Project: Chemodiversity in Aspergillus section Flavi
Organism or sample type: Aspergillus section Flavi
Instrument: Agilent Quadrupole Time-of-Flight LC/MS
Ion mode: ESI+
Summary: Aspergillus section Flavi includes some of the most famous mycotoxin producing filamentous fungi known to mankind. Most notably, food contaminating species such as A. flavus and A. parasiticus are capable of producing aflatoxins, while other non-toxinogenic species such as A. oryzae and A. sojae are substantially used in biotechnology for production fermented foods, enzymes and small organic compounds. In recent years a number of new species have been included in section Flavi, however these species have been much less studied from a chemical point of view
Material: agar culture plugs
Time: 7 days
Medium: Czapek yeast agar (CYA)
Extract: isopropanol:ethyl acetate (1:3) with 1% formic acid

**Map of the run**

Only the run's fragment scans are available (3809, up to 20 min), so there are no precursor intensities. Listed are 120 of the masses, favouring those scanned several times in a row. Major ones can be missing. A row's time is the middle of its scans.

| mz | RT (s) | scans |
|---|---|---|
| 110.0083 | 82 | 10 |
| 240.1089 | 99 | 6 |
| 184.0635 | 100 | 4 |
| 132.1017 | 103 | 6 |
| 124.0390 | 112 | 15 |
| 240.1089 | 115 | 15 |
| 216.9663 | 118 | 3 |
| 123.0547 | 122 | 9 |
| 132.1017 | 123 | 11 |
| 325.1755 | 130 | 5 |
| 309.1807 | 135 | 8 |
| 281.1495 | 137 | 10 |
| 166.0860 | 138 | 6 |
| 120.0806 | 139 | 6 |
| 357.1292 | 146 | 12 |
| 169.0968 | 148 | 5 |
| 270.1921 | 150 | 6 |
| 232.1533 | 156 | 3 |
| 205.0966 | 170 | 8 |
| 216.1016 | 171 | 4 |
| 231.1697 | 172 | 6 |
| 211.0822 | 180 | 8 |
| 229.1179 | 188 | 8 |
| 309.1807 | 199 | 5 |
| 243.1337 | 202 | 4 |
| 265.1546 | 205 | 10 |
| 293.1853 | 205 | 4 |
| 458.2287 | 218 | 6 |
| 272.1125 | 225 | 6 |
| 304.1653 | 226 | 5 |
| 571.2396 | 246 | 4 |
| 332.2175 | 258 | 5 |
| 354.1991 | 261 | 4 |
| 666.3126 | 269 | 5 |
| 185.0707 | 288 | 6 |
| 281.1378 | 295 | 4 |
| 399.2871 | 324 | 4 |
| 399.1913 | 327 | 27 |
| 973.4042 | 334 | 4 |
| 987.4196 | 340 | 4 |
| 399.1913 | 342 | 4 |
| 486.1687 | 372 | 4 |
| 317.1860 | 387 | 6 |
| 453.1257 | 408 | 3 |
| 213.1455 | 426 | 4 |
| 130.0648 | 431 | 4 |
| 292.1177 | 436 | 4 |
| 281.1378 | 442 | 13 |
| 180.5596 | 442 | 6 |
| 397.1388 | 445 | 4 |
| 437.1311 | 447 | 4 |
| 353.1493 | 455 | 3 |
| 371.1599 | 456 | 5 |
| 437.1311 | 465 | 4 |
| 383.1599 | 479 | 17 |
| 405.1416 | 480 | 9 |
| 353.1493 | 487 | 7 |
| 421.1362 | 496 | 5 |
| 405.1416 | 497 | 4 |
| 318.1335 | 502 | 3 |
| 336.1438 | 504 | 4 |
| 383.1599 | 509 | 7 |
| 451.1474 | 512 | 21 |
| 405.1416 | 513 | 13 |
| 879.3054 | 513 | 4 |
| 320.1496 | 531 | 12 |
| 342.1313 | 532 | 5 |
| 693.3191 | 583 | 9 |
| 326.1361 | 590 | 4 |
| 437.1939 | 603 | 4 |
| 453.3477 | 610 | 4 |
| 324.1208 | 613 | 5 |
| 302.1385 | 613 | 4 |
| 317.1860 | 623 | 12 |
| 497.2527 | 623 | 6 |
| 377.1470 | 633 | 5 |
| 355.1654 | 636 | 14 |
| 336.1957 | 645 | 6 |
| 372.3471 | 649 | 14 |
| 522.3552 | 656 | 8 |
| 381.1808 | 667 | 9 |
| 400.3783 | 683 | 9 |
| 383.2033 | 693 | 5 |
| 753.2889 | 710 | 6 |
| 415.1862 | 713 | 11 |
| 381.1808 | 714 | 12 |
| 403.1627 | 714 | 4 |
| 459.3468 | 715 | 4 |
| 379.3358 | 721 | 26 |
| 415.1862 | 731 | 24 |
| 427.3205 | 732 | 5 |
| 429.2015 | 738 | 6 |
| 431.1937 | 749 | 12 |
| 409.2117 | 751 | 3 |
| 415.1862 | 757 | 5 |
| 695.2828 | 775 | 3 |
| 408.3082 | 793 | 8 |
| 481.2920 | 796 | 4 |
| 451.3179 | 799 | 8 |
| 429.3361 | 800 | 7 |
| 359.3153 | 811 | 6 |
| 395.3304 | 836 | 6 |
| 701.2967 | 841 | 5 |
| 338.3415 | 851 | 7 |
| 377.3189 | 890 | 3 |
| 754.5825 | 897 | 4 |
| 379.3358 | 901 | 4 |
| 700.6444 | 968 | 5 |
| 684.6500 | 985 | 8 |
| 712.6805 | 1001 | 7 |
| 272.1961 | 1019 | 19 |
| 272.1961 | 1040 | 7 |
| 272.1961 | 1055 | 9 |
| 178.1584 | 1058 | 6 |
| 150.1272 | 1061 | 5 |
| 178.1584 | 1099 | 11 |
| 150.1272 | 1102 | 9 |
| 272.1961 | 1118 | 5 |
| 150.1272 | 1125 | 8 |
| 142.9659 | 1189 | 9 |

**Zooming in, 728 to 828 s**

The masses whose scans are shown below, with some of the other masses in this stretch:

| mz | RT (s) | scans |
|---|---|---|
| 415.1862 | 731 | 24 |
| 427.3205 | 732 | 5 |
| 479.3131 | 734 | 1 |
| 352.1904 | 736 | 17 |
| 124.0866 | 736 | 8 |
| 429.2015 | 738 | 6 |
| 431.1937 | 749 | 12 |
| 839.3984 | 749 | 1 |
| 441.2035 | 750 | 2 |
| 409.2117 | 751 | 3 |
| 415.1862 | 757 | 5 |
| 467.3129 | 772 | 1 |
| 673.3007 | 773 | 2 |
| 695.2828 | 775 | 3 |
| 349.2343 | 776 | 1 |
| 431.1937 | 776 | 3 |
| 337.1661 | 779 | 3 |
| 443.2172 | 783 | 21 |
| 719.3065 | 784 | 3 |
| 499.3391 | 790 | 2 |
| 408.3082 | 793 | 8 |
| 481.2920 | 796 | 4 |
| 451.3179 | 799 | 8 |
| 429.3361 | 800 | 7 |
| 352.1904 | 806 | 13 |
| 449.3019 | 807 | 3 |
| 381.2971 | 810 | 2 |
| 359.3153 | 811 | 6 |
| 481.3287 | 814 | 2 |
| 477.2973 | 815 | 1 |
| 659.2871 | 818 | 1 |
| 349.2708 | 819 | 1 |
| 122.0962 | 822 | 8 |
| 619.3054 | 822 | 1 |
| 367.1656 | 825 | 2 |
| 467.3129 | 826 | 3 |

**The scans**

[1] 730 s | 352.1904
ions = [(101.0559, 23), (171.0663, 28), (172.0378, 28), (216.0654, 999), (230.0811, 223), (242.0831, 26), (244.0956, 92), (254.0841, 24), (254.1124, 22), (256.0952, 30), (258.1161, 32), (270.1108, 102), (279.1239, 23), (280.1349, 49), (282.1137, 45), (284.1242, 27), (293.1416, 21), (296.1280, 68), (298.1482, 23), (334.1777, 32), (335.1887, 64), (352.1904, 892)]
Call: The ion is C22H26NO3+.
Peak assignments: 216.0654 C12H10NO3+ | 230.0811 C13H12NO3+ | 244.0956 C14H14NO3+ | 270.1108 C16H16NO3+ | 296.1280 C18H18NO3+ | 352.1904 C22H26NO3+ precursor

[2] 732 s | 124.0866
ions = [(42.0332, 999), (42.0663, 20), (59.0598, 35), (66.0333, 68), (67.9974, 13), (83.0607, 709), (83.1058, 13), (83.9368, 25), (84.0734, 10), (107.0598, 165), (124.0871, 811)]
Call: The ion is C6H10N3+.
Peak assignments: 42.0332 C2H4N+ | 66.0333 C4H4N+ | 83.0607 C4H7N2+ | 107.0598 C6H7N2+ | 124.0871 C6H10N3+ precursor

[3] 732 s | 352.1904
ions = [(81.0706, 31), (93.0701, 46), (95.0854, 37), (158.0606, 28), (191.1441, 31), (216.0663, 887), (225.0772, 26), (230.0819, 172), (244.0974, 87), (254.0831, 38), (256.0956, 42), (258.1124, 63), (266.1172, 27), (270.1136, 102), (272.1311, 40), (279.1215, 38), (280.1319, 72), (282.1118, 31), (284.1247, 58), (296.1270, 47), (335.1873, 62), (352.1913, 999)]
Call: The ion is C22H26NO3+.
Peak assignments: 93.0701 C7H9+ | 95.0854 C7H11+ | 216.0663 C12H10NO3+ | 230.0819 C13H12NO3+ | 244.0974 C14H14NO3+ | 256.0956 C15H14NO3+ | 258.1124 C15H16NO3+ | 280.1319 C18H18NO2+ | 296.1270 C18H18NO3+ | 352.1913 C22H26NO3+ precursor

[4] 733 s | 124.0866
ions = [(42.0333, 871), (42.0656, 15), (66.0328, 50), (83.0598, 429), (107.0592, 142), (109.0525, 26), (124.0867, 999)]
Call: The ion is C6H10N3+.
Peak assignments: 42.0333 C2H4N+ | 66.0328 C4H4N+ | 83.0598 C4H7N2+ | 107.0592 C6H7N2+ | 124.0867 C6H10N3+ precursor

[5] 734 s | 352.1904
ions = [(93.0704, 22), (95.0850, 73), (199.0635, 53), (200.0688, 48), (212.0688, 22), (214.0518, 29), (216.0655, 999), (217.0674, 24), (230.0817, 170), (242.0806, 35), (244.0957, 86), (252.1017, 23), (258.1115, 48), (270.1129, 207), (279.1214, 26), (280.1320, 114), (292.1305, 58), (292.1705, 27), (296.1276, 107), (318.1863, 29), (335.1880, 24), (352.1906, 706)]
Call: The ion is C22H26NO3+.
Peak assignments: 95.0850 C7H11+ | 216.0655 C12H10NO3+ | 230.0817 C13H12NO3+ | 244.0957 C14H14NO3+ | 258.1115 C15H16NO3+ | 270.1129 C16H16NO3+ | 280.1320 C18H18NO2+ | 296.1276 C18H18NO3+ | 352.1906 C22H26NO3+ precursor

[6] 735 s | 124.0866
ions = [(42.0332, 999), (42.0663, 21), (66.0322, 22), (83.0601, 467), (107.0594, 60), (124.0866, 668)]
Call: The ion is C6H10N3+.
Peak assignments: 42.0332 C2H4N+ | 83.0601 C4H7N2+ | 107.0594 C6H7N2+ | 124.0866 C6H10N3+ precursor

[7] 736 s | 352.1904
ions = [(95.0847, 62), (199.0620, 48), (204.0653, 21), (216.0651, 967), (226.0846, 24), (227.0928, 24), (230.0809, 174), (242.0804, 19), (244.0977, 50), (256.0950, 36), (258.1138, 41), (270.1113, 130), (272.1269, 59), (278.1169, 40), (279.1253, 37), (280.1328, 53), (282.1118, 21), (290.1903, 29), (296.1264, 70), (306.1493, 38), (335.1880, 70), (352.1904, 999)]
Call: The ion is C22H26NO3+.
Peak assignments: 95.0847 C7H11+ | 216.0651 C12H10NO3+ | 230.0809 C13H12NO3+ | 244.0977 C14H14NO3+ | 270.1113 C16H16NO3+ | 272.1269 C16H18NO3+ | 278.1169 C18H16NO2+ | 280.1328 C18H18NO2+ | 296.1264 C18H18NO3+ | 352.1904 C22H26NO3+ precursor

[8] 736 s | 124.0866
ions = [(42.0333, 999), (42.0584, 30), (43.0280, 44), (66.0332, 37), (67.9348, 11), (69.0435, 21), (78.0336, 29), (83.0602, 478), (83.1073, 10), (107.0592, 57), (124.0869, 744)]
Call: The ion is C6H10N3+.
Peak assignments: 42.0333 C2H4N+ | 83.0602 C4H7N2+ | 107.0592 C6H7N2+ | 124.0869 C6H10N3+ precursor

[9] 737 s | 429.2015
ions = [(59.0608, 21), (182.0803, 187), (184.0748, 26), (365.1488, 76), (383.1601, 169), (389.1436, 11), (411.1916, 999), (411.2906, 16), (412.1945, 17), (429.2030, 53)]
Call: C23H29N2O6+; most likely C23H28N2O6 as [M+H]+. No structure assigned.
Candidates for C23H28N2O6 [M+H]+, with the chance of each: CCOCCN1C(=O)COCC1C(O)c1ccc(NC(=O)COc2ccccc2)cc1, p=0.30 | CCOCCN1C(=O)COCC1C(O)c1ccc(NC(=O)c2ccc(OC)cc2)cc1, p=0.06 | CCOCCN1C(=O)COCC1C(O)c1ccc(NC(=O)c2ccccc2OC)cc1, p=0.03 | none of these, p=0.61
Peak assignments: 182.0803 C9H12NO3+ | 365.1488 C21H21N2O4+ | 383.1601 C21H23N2O5+ | 411.1916 C23H27N2O5+ | 429.2030 C23H29N2O6+ precursor

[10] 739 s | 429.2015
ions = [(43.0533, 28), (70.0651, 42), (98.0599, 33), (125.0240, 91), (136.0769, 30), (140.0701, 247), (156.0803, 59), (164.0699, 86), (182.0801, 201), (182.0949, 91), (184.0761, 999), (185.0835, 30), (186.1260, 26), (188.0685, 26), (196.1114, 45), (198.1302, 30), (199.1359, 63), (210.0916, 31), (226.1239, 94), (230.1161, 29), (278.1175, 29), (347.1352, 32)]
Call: Small ions: 156.0803 C11H10N+, 125.0240 C6H5O3+. No confident formula. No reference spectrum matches.

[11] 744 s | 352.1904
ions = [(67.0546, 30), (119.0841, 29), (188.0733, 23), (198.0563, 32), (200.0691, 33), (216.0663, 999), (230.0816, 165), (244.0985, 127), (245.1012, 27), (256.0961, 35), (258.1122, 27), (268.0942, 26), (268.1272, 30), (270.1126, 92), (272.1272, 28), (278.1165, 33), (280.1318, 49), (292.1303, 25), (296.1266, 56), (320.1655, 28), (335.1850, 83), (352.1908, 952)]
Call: The ion is C22H26NO3+.
Peak assignments: 216.0663 C12H10NO3+ | 230.0816 C13H12NO3+ | 270.1126 C16H16NO3+ | 280.1318 C18H18NO2+ | 296.1266 C18H18NO3+ | 352.1908 C22H26NO3+ precursor

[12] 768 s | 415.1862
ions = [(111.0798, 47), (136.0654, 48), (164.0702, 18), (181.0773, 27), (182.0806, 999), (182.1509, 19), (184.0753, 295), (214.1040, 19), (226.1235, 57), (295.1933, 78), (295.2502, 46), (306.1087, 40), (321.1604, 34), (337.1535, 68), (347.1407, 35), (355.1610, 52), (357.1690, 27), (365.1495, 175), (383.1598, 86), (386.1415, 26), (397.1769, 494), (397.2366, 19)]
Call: C22H27N2O6+; most likely C22H26N2O6 as [M+H]+. No structure assigned.
Peak assignments: 111.0798 C7H11O+ | 182.0806 C9H12NO3+ | 184.0753 C12H10NO+ | 337.1535 C20H21N2O3+ | 365.1495 C21H21N2O4+ | 383.1598 C21H23N2O5+ | 397.1769 C22H25N2O5+

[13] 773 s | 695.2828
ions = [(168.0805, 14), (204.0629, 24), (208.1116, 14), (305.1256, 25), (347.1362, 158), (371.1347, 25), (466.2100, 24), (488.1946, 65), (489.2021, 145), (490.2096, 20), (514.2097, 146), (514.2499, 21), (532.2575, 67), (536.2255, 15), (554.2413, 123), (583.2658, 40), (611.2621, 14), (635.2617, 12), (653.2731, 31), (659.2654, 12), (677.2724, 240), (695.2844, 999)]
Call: Neutral losses: H2O to 677.2724, C2H2O to 653.2731. No confident formula. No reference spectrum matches.

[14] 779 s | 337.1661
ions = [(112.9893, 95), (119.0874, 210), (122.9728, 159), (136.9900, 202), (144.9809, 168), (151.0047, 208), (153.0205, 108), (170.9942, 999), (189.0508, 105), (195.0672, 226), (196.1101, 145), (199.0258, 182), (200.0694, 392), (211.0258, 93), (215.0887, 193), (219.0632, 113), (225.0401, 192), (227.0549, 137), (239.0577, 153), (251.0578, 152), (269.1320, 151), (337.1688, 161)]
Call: No confident formula. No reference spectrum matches.

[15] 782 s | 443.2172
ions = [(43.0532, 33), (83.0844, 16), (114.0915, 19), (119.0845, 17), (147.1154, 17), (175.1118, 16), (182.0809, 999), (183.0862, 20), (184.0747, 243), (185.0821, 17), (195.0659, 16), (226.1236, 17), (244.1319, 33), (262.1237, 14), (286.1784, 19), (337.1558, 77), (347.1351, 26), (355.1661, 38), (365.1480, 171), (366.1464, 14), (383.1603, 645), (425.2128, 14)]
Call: The ion is C24H31N2O6+.
Peak assignments: 182.0809 C9H12NO3+ | 184.0747 C12H10NO+ | 337.1558 C20H21N2O3+ | 365.1480 C21H21N2O4+ | 383.1603 C21H23N2O5+

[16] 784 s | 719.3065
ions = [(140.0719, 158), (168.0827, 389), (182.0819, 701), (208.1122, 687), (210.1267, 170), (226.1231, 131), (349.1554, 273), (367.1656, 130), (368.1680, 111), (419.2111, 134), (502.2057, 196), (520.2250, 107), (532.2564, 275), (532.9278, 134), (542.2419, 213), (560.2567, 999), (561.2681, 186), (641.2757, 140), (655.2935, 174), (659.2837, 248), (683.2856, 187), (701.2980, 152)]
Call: Neutral losses: H2O to 701.2980, 2 H2O to 683.2856, C2H4O2 to 659.2837. No confident formula. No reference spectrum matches.

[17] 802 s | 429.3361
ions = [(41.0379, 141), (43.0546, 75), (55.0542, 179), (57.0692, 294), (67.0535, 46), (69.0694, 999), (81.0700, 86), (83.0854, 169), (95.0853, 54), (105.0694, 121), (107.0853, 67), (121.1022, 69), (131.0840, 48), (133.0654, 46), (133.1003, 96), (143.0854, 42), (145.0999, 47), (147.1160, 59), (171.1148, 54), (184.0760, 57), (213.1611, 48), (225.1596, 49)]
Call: [M+H]+ of C28H44O3. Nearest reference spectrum Ergosterol peroxide, CC(C)C(C)C=CC(C)C1CCC2C1(C)CCC1C23C=CC2(CC(O)CCC12C)OO3; the fit is partial, so an isomer is as likely.
Peak assignments: 55.0542 C4H7+ | 57.0692 C4H9+ | 67.0535 C5H7+ | 69.0694 C5H9+ | 81.0700 C6H9+ | 83.0854 C6H11+ | 95.0853 C7H11+ | 105.0694 C8H9+ | 107.0853 C8H11+ | 133.1003 C10H13+ | 143.0854 C11H11+ | 145.0999 C11H13+ | 147.1160 C11H15+

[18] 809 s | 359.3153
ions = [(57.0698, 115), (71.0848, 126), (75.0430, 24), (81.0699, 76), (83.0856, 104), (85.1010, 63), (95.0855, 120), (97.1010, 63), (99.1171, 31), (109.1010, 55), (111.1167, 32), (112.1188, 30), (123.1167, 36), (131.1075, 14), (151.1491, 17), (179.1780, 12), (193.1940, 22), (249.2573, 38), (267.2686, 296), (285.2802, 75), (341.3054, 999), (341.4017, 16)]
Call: Level 3: C21H42O4 | [M+H]+ | MG 18:0 or isomer.
Peak assignments: 57.0698 C4H9+ | 71.0848 C5H11+ | 75.0430 C3H7O2+ | 81.0699 C6H9+ | 83.0856 C6H11+ | 85.1010 C6H13+ | 95.0855 C7H11+ | 97.1010 C7H13+ | 99.1171 C7H15+ | 109.1010 C8H13+ | 111.1167 C8H15+ | 123.1167 C9H15+ | 179.1780 C13H23+ | 249.2573 C18H33+ | 267.2686 C18H35O+ | 341.3054 C21H41O3+

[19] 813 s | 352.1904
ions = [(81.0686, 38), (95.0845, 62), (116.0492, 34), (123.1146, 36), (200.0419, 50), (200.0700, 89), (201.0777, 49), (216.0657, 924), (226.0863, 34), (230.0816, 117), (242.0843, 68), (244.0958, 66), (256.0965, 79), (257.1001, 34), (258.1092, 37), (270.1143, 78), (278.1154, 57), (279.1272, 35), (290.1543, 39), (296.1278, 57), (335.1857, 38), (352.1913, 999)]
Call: The ion is C22H26NO3+.
Peak assignments: 95.0845 C7H11+ | 200.0700 C12H10NO2+ | 216.0657 C12H10NO3+ | 230.0816 C13H12NO3+ | 244.0958 C14H14NO3+ | 256.0965 C15H14NO3+ | 278.1154 C18H16NO2+ | 290.1543 C20H20NO+ | 296.1278 C18H18NO3+ | 352.1913 C22H26NO3+ precursor

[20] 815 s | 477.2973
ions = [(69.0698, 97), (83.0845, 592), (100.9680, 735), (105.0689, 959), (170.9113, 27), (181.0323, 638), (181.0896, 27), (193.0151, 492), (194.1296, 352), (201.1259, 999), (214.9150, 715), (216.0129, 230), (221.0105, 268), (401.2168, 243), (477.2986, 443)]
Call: Small ions: 105.0689 C8H9+, 83.0845 C6H11+, 69.0698 C5H9+. No confident formula. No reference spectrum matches.

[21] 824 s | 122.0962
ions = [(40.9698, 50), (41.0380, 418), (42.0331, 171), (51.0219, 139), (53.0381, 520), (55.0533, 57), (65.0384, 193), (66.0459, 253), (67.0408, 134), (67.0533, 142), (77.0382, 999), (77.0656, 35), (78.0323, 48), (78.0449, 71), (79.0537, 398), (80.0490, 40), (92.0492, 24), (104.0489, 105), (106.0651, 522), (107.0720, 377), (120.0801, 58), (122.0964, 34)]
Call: The ion is C8H12N+.
Peak assignments: 41.0380 C3H5+ | 42.0331 C2H4N+ | 51.0219 C4H3+ | 53.0381 C4H5+ | 55.0533 C4H7+ | 65.0384 C5H5+ | 67.0533 C5H7+ | 77.0382 C6H5+ | 79.0537 C6H7+ | 80.0490 C5H6N+ | 106.0651 C7H8N+ | 107.0720 C7H9N+• | 122.0964 C8H12N+ precursor

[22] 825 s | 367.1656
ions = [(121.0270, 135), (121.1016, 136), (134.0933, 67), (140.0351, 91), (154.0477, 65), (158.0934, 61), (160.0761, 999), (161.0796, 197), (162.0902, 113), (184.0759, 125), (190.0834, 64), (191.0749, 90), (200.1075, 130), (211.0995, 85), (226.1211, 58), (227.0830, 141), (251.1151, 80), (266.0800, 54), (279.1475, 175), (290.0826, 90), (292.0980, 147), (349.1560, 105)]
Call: C21H23N2O4+; most likely C21H22N2O4 as [M+H]+. No structure assigned.
Peak assignments: 121.1016 C9H13+ | 160.0761 C10H10NO+ | 162.0902 C10H12NO+ | 184.0759 C12H10NO+ | 200.1075 C13H14NO+ | 226.1211 C15H16NO+ | 266.0800 C16H12NO3+ | 279.1475 C18H19N2O+ | 349.1560 C21H21N2O3+

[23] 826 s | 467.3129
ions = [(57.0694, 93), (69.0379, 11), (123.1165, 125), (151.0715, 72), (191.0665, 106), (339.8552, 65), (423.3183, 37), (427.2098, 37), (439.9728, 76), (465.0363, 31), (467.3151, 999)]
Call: Small ions: 123.1165 C9H15+, 57.0694 C4H9+. No confident formula. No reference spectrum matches.

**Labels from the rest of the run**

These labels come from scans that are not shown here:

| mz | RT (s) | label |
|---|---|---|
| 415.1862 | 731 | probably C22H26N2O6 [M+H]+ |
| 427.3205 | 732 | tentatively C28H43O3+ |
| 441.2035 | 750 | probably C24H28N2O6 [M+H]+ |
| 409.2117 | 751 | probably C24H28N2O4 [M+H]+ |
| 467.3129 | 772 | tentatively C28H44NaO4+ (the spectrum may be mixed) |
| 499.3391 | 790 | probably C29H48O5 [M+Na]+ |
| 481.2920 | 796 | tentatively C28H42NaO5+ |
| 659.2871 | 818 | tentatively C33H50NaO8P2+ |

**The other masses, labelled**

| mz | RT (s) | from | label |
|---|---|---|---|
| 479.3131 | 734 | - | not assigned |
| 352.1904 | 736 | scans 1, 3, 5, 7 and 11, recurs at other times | C22H26NO3+ (perhaps background, or a peak's tail) |
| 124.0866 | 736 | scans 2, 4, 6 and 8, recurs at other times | C6H10N3+ (perhaps background, or a peak's tail) |
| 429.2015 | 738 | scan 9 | probably C23H28N2O6 [M+H]+ |
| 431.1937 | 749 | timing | probably [M+Na]+ of the molecule that gives 409.2117 (C24H28N2O4) |
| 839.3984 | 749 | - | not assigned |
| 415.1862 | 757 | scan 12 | probably C22H26N2O6 [M+H]+ |
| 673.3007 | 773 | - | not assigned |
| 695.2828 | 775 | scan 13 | not assigned |
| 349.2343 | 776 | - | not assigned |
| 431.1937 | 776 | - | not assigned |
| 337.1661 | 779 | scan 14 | not assigned |
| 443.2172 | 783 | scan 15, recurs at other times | C24H31N2O6+ (perhaps background, or a peak's tail) |
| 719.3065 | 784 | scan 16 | not assigned |
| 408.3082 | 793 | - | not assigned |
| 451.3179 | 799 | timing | probably [M+Na]+ of the molecule that gives 429.3361 (tentatively Ergosterol peroxide or an isomer) |
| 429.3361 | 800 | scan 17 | tentatively Ergosterol peroxide or an isomer, C28H44O3 [M+H]+ |
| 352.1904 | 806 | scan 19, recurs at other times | C22H26NO3+ (perhaps background, or a peak's tail) |
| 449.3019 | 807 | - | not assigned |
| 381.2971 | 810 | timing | probably [M+Na]+ of the molecule that gives 359.3153 (tentatively MG 18:0 or an isomer) |
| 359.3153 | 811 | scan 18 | tentatively MG 18:0 or an isomer, C21H42O4 [M+H]+ |
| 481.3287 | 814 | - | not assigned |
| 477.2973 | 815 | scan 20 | not assigned |
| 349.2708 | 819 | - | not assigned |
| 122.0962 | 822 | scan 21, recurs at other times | C8H12N+ (perhaps background, or a peak's tail) |
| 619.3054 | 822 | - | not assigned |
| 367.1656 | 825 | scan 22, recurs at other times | probably C21H22N2O4 [M+H]+ (perhaps background, or a peak's tail) |
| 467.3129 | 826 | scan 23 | not assigned |

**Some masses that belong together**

- At 751 s, 2 masses probably come from one molecule, C24H28N2O4: 409.2117 [M+H]+ and 431.1937 [M+Na]+.
- At 800 s, 2 masses probably come from one molecule, tentatively Ergosterol peroxide or an isomer (C28H44O3): 429.3361 [M+H]+ and 451.3179 [M+Na]+.
- At 811 s, 2 masses probably come from one molecule, tentatively MG 18:0 or an isomer (C21H42O4): 359.3153 [M+H]+ and 381.2971 [M+Na]+.